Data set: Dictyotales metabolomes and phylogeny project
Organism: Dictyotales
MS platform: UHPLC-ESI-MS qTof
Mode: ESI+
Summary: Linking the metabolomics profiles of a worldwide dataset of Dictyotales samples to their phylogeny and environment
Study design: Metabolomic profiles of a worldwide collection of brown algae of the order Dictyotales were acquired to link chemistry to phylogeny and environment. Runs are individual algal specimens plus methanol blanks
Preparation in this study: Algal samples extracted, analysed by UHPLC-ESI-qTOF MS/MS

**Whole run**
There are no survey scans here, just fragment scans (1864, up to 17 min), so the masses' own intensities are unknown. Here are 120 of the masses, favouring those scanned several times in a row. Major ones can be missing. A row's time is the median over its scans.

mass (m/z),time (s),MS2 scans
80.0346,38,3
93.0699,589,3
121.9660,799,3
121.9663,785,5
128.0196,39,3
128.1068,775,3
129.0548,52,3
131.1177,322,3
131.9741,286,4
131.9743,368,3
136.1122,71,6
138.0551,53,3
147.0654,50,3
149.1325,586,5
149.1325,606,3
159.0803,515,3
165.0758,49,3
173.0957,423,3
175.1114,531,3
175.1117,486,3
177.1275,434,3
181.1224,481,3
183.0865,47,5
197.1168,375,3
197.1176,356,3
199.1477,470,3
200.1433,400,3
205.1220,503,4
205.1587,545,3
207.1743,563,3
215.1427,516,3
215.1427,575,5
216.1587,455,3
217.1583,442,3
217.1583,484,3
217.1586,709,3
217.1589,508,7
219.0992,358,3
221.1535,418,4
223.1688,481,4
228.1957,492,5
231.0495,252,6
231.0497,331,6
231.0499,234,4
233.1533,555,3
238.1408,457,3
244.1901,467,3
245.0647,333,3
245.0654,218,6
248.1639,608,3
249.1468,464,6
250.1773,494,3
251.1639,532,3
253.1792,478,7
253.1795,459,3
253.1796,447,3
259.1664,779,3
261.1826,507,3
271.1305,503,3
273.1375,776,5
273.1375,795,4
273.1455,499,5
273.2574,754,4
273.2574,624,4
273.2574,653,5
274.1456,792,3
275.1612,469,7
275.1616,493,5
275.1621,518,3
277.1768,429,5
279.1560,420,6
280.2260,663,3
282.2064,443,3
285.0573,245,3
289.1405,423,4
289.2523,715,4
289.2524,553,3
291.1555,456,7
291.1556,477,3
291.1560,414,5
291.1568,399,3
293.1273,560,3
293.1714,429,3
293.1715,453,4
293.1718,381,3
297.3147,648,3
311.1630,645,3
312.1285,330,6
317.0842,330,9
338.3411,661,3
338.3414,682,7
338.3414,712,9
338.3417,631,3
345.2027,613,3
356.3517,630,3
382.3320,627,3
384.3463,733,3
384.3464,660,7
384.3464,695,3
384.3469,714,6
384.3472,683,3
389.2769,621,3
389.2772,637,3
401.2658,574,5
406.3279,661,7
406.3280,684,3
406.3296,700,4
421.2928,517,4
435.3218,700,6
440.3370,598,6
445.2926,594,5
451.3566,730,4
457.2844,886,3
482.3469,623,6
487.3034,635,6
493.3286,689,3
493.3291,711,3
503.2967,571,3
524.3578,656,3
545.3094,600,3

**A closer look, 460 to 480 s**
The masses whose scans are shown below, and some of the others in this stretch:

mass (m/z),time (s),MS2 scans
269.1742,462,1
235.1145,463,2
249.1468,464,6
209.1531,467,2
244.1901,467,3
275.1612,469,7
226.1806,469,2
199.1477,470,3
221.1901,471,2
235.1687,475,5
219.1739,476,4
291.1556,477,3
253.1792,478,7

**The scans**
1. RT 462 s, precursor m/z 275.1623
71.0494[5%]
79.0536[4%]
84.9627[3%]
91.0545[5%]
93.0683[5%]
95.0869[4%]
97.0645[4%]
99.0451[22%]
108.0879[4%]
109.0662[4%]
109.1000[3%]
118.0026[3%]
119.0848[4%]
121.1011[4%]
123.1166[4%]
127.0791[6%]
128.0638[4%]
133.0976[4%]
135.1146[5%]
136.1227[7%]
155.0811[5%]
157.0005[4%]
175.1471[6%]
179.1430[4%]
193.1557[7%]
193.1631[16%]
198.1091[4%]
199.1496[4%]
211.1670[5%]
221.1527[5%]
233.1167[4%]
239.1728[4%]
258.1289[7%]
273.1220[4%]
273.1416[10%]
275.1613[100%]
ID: Precursor loses C3H6 to 233.1167. Small ions: 133.0976 C5H13N2O2+, 123.1166 C9H15+, 121.1011 C9H13+, 97.0645 C6H9O+, 91.0545 C7H7+, 79.0536 C6H7+, 71.0494 C4H7O+. Often a marker: 91.0545 (benzyl or tropylium); isomers are possible.

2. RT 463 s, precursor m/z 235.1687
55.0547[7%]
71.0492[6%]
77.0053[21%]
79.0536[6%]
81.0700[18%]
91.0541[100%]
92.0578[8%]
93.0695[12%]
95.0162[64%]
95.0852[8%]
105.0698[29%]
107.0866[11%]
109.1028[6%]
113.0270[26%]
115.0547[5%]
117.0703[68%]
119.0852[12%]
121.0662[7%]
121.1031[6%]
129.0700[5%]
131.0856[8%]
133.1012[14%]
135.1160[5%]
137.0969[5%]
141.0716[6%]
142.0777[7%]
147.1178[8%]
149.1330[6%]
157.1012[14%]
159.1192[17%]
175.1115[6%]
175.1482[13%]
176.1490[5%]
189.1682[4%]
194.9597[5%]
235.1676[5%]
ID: Ion formula C15H23O2+; adduct and structure open.
Candidates for C15H22O2 [M+H]+, with the chance of each:
Polygodial, CC1(C)CCCC2(C)C(C=O)C(C=O)=CCC12: 25%
Procurcumenol, CC1=CC(=O)C(=C(C)C)CC2C1CCC2(C)O: 12%
CC1=C2C(=O)CC(C)C2C2C(CC1)C2(C)CO: 6%
other: 57%
Peak assignments:
55.0547 C4H7+
71.0492 C4H7O+
79.0536 C6H7+
81.0700 C6H9+
91.0541 C7H7+
93.0695 C7H9+
95.0852 C7H11+
105.0698 C8H9+
115.0547 C9H7+
117.0703 C9H9+
119.0852 C9H11+
129.0700 C10H9+
131.0856 C10H11+
133.1012 C10H13+
135.1160 C10H15+
137.0969 C9H13O+ (loss of C6H10O)
149.1330 C11H17+ (loss of C4H6O2)
157.1012 C12H13+
175.1115 C12H15O+ (loss of C3H8O)
175.1482 C13H19+ (loss of C2H4O2)
235.1676 precursor

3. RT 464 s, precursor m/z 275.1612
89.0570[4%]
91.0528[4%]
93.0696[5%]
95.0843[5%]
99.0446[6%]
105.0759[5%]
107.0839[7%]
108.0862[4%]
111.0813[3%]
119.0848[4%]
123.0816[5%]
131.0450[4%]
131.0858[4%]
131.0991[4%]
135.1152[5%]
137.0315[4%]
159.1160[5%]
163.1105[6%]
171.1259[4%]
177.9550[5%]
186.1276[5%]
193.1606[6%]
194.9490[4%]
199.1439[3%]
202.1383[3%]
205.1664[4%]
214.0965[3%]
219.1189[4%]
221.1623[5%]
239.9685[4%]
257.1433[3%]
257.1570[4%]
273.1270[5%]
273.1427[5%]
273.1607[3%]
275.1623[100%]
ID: Ion formula probably C15H24NaO3+.

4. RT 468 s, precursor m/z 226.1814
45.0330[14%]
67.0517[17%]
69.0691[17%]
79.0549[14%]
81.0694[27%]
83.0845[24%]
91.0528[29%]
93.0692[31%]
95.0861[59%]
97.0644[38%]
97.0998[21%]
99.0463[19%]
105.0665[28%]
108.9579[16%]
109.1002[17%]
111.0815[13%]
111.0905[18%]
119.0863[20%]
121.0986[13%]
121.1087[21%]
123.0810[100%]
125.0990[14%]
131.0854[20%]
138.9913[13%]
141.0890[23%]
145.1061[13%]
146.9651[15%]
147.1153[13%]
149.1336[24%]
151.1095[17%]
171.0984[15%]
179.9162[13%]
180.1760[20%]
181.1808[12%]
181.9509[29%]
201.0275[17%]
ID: Precursor loses CH2O2 to 180.1760. Small ions: 97.0644 C6H9O+, 81.0694 C6H9+, 45.0330 C2H5O+.

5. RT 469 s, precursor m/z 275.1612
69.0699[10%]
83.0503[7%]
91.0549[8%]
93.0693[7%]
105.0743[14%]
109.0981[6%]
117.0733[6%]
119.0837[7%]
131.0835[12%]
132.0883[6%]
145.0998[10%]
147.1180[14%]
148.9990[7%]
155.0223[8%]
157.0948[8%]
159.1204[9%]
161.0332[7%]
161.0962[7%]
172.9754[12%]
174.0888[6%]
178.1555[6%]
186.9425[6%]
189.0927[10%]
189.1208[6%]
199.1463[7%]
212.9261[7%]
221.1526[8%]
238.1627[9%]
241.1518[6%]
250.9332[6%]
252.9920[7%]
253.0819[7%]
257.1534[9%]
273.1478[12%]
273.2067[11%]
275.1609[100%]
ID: Ion formula probably C15H24NaO3+. A better scan would help confirm this.

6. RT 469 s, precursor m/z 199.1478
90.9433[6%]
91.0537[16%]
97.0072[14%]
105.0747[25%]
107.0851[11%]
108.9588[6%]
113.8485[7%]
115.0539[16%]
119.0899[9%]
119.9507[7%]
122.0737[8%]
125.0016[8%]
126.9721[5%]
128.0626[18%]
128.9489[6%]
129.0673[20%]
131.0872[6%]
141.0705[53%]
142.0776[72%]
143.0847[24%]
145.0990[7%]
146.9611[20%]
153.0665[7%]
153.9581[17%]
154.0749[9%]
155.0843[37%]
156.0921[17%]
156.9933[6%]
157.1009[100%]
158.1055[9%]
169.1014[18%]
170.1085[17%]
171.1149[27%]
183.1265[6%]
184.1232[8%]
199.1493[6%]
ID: Ion formula probably C15H19+. This spectrum alone may not be enough to confirm it.
Peak assignments:
91.0537 C7H7+
107.0851 C8H11+ (loss of C7H8)
115.0539 C9H7+ (loss of C6H12)
128.0626 C10H8+•
141.0705 C11H9+ (loss of C4H10)
142.0776 C11H10+•
143.0847 C11H11+ (loss of C4H8)
157.1009 C12H13+ (loss of C3H6)
169.1014 C13H13+ (loss of C2H6)
170.1085 C13H14+•
199.1493 precursor

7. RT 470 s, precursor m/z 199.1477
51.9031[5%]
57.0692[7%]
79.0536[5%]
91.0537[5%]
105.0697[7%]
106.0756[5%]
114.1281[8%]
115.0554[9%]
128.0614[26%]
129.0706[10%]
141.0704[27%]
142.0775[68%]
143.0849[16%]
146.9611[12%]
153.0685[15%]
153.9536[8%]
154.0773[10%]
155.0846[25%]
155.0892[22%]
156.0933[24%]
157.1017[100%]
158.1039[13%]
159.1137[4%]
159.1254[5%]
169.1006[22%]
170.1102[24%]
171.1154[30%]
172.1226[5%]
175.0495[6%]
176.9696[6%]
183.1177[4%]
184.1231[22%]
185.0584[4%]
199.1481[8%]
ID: Ion formula C15H19+; adduct and structure open.
Peak assignments:
57.0692 C4H9+
79.0536 C6H7+
91.0537 C7H7+
105.0697 C8H9+ (loss of C7H10)
128.0614 C10H8+•
129.0706 C10H9+ (loss of C5H10)
141.0704 C11H9+ (loss of C4H10)
142.0775 C11H10+•
143.0849 C11H11+ (loss of C4H8)
155.0846 C12H11+ (loss of C3H8)
156.0933 C12H12+•
157.1017 C12H13+ (loss of C3H6)
169.1006 C13H13+ (loss of C2H6)
199.1481 precursor

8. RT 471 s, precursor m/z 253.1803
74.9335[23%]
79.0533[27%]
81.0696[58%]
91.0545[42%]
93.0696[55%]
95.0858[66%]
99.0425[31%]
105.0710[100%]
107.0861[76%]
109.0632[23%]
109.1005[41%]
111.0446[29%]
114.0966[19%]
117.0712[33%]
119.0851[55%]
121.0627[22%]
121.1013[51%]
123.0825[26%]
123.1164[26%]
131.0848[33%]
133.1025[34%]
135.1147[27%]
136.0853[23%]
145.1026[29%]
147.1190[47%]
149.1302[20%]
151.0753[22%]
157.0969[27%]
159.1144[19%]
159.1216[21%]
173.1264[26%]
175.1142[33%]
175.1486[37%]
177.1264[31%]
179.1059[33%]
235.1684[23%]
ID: Small ions: 151.0753 C9H11O2+, 123.1164 C9H15+, 121.1013 C9H13+, 119.0851 C9H11+, 109.1005 C8H13+, 95.0858 C7H11+, 93.0696 C7H9+, 91.0545 C7H7+, 81.0696 C6H9+. Often a marker: 91.0545 (benzyl or tropylium); isomers are possible.

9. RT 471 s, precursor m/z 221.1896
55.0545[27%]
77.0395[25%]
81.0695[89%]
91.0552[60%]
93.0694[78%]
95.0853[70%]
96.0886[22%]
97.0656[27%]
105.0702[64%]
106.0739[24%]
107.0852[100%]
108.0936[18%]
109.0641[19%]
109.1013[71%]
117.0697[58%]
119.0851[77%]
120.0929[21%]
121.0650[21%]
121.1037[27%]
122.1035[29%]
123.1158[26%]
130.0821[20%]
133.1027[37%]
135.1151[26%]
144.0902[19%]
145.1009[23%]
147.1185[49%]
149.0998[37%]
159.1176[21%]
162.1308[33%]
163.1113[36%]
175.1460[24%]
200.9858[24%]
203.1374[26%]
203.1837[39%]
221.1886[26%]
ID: Ion formula C15H25O+; adduct and structure open.
Peak assignments:
55.0545 C4H7+
81.0695 C6H9+
93.0694 C7H9+
95.0853 C7H11+
97.0656 C6H9O+
105.0702 C8H9+
107.0852 C8H11+
109.0641 C7H9O+
109.1013 C8H13+
117.0697 C9H9+
119.0851 C9H11+
120.0929 C9H12+•
121.0650 C8H9O+
123.1158 C9H15+ (loss of C6H10O)
159.1176 C12H15+
163.1113 C11H15O+ (loss of C4H10)
221.1886 precursor

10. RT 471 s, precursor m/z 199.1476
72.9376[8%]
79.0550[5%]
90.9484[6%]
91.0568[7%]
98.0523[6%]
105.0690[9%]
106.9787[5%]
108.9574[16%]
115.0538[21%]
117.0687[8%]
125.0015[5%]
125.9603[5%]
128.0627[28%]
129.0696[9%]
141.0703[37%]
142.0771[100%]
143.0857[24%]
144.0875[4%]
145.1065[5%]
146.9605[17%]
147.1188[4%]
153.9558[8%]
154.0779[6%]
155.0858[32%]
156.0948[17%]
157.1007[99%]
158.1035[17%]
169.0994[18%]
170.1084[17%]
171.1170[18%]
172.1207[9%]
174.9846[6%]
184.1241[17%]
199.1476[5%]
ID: Ion formula C15H19+; adduct and structure open.
Peak assignments:
79.0550 C6H7+
105.0690 C8H9+ (loss of C7H10)
115.0538 C9H7+ (loss of C6H12)
128.0627 C10H8+•
129.0696 C10H9+ (loss of C5H10)
141.0703 C11H9+ (loss of C4H10)
142.0771 C11H10+•
143.0857 C11H11+ (loss of C4H8)
155.0858 C12H11+ (loss of C3H8)
157.1007 C12H13+ (loss of C3H6)
170.1084 C13H14+•
171.1170 C13H15+ (loss of C2H4)
184.1241 C14H16+•
199.1476 precursor

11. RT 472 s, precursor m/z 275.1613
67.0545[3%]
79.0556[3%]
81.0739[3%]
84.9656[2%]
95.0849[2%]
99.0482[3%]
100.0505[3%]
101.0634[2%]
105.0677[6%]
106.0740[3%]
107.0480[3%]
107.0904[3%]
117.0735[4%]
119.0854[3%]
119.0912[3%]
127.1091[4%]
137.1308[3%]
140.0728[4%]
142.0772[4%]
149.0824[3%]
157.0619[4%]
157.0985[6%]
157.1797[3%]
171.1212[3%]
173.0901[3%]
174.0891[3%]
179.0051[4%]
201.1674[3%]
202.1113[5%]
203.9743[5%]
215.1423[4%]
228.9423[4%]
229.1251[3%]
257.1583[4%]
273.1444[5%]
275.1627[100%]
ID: Ion formula probably C15H24NaO3+.

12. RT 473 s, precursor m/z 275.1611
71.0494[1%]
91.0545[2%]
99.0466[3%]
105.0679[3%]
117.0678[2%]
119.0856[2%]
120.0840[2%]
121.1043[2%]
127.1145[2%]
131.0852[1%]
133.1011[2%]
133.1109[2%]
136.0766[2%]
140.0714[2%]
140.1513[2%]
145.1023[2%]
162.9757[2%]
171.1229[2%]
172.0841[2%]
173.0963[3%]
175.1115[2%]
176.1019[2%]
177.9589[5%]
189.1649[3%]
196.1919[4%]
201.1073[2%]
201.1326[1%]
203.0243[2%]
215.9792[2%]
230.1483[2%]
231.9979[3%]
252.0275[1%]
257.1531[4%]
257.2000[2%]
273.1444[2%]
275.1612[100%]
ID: Ion formula probably C15H24NaO3+. A better scan would help confirm this.

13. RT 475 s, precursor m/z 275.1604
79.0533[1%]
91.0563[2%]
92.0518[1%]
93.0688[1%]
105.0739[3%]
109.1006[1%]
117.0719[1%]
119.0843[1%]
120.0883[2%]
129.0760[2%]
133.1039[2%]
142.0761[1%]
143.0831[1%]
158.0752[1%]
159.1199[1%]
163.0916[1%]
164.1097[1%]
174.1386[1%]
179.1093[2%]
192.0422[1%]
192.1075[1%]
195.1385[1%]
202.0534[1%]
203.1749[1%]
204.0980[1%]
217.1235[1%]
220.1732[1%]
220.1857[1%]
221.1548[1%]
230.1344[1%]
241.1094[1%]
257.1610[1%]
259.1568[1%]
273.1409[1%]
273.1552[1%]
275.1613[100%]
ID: Ion formula probably C15H24NaO3+. A better scan would help confirm this.

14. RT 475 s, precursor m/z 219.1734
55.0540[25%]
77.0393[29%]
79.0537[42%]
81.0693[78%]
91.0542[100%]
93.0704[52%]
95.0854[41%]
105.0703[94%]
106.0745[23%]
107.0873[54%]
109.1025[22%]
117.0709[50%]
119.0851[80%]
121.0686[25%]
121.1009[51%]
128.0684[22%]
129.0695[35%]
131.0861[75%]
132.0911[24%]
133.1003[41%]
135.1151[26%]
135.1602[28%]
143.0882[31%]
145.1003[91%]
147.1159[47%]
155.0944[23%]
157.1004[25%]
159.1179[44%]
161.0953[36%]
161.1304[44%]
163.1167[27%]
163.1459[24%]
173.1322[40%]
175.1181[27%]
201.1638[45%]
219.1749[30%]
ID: Ion formula C15H23O+; adduct and structure open.
Peak assignments:
55.0540 C4H7+
77.0393 C6H5+
79.0537 C6H7+
81.0693 C6H9+
91.0542 C7H7+
93.0704 C7H9+
95.0854 C7H11+
105.0703 C8H9+
119.0851 C9H11+
121.1009 C9H13+ (loss of C6H10O)
131.0861 C10H11+ (loss of C5H12O)
133.1003 C10H13+ (loss of C5H10O)
145.1003 C11H13+ (loss of C4H10O)
147.1159 C11H15+ (loss of C4H8O)
157.1004 C12H13+
161.0953 C11H13O+ (loss of C4H10)
173.1322 C13H17+ (loss of C2H6O)
201.1638 C15H21+ (loss of H2O)
219.1749 precursor

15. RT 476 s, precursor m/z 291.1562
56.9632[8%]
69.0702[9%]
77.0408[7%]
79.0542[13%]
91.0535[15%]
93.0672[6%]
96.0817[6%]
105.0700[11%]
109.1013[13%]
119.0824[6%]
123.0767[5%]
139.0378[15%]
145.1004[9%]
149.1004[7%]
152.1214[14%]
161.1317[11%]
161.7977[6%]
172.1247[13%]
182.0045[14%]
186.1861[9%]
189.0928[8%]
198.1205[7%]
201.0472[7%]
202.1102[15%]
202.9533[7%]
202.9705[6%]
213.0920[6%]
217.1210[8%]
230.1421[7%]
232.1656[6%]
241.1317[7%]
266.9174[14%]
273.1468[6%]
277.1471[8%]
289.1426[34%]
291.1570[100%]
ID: Ion formula C15H24NaO4+; adduct and structure open. This ion alone may not settle the call.

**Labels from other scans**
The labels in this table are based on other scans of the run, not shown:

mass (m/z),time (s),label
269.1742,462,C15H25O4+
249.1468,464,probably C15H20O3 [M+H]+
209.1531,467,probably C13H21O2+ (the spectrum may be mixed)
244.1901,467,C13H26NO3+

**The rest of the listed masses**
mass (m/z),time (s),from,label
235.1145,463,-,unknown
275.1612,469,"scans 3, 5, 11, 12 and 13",tentatively C15H24NaO3+
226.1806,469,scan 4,unknown
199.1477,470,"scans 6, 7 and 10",tentatively C15H19+
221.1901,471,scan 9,C15H25O+
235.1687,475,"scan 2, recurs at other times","C15H23O2+ (perhaps background, or a peak's tail)"
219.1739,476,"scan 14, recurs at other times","C15H23O+ (perhaps background, or a peak's tail)"
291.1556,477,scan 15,probably C15H24NaO4+
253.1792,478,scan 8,unknown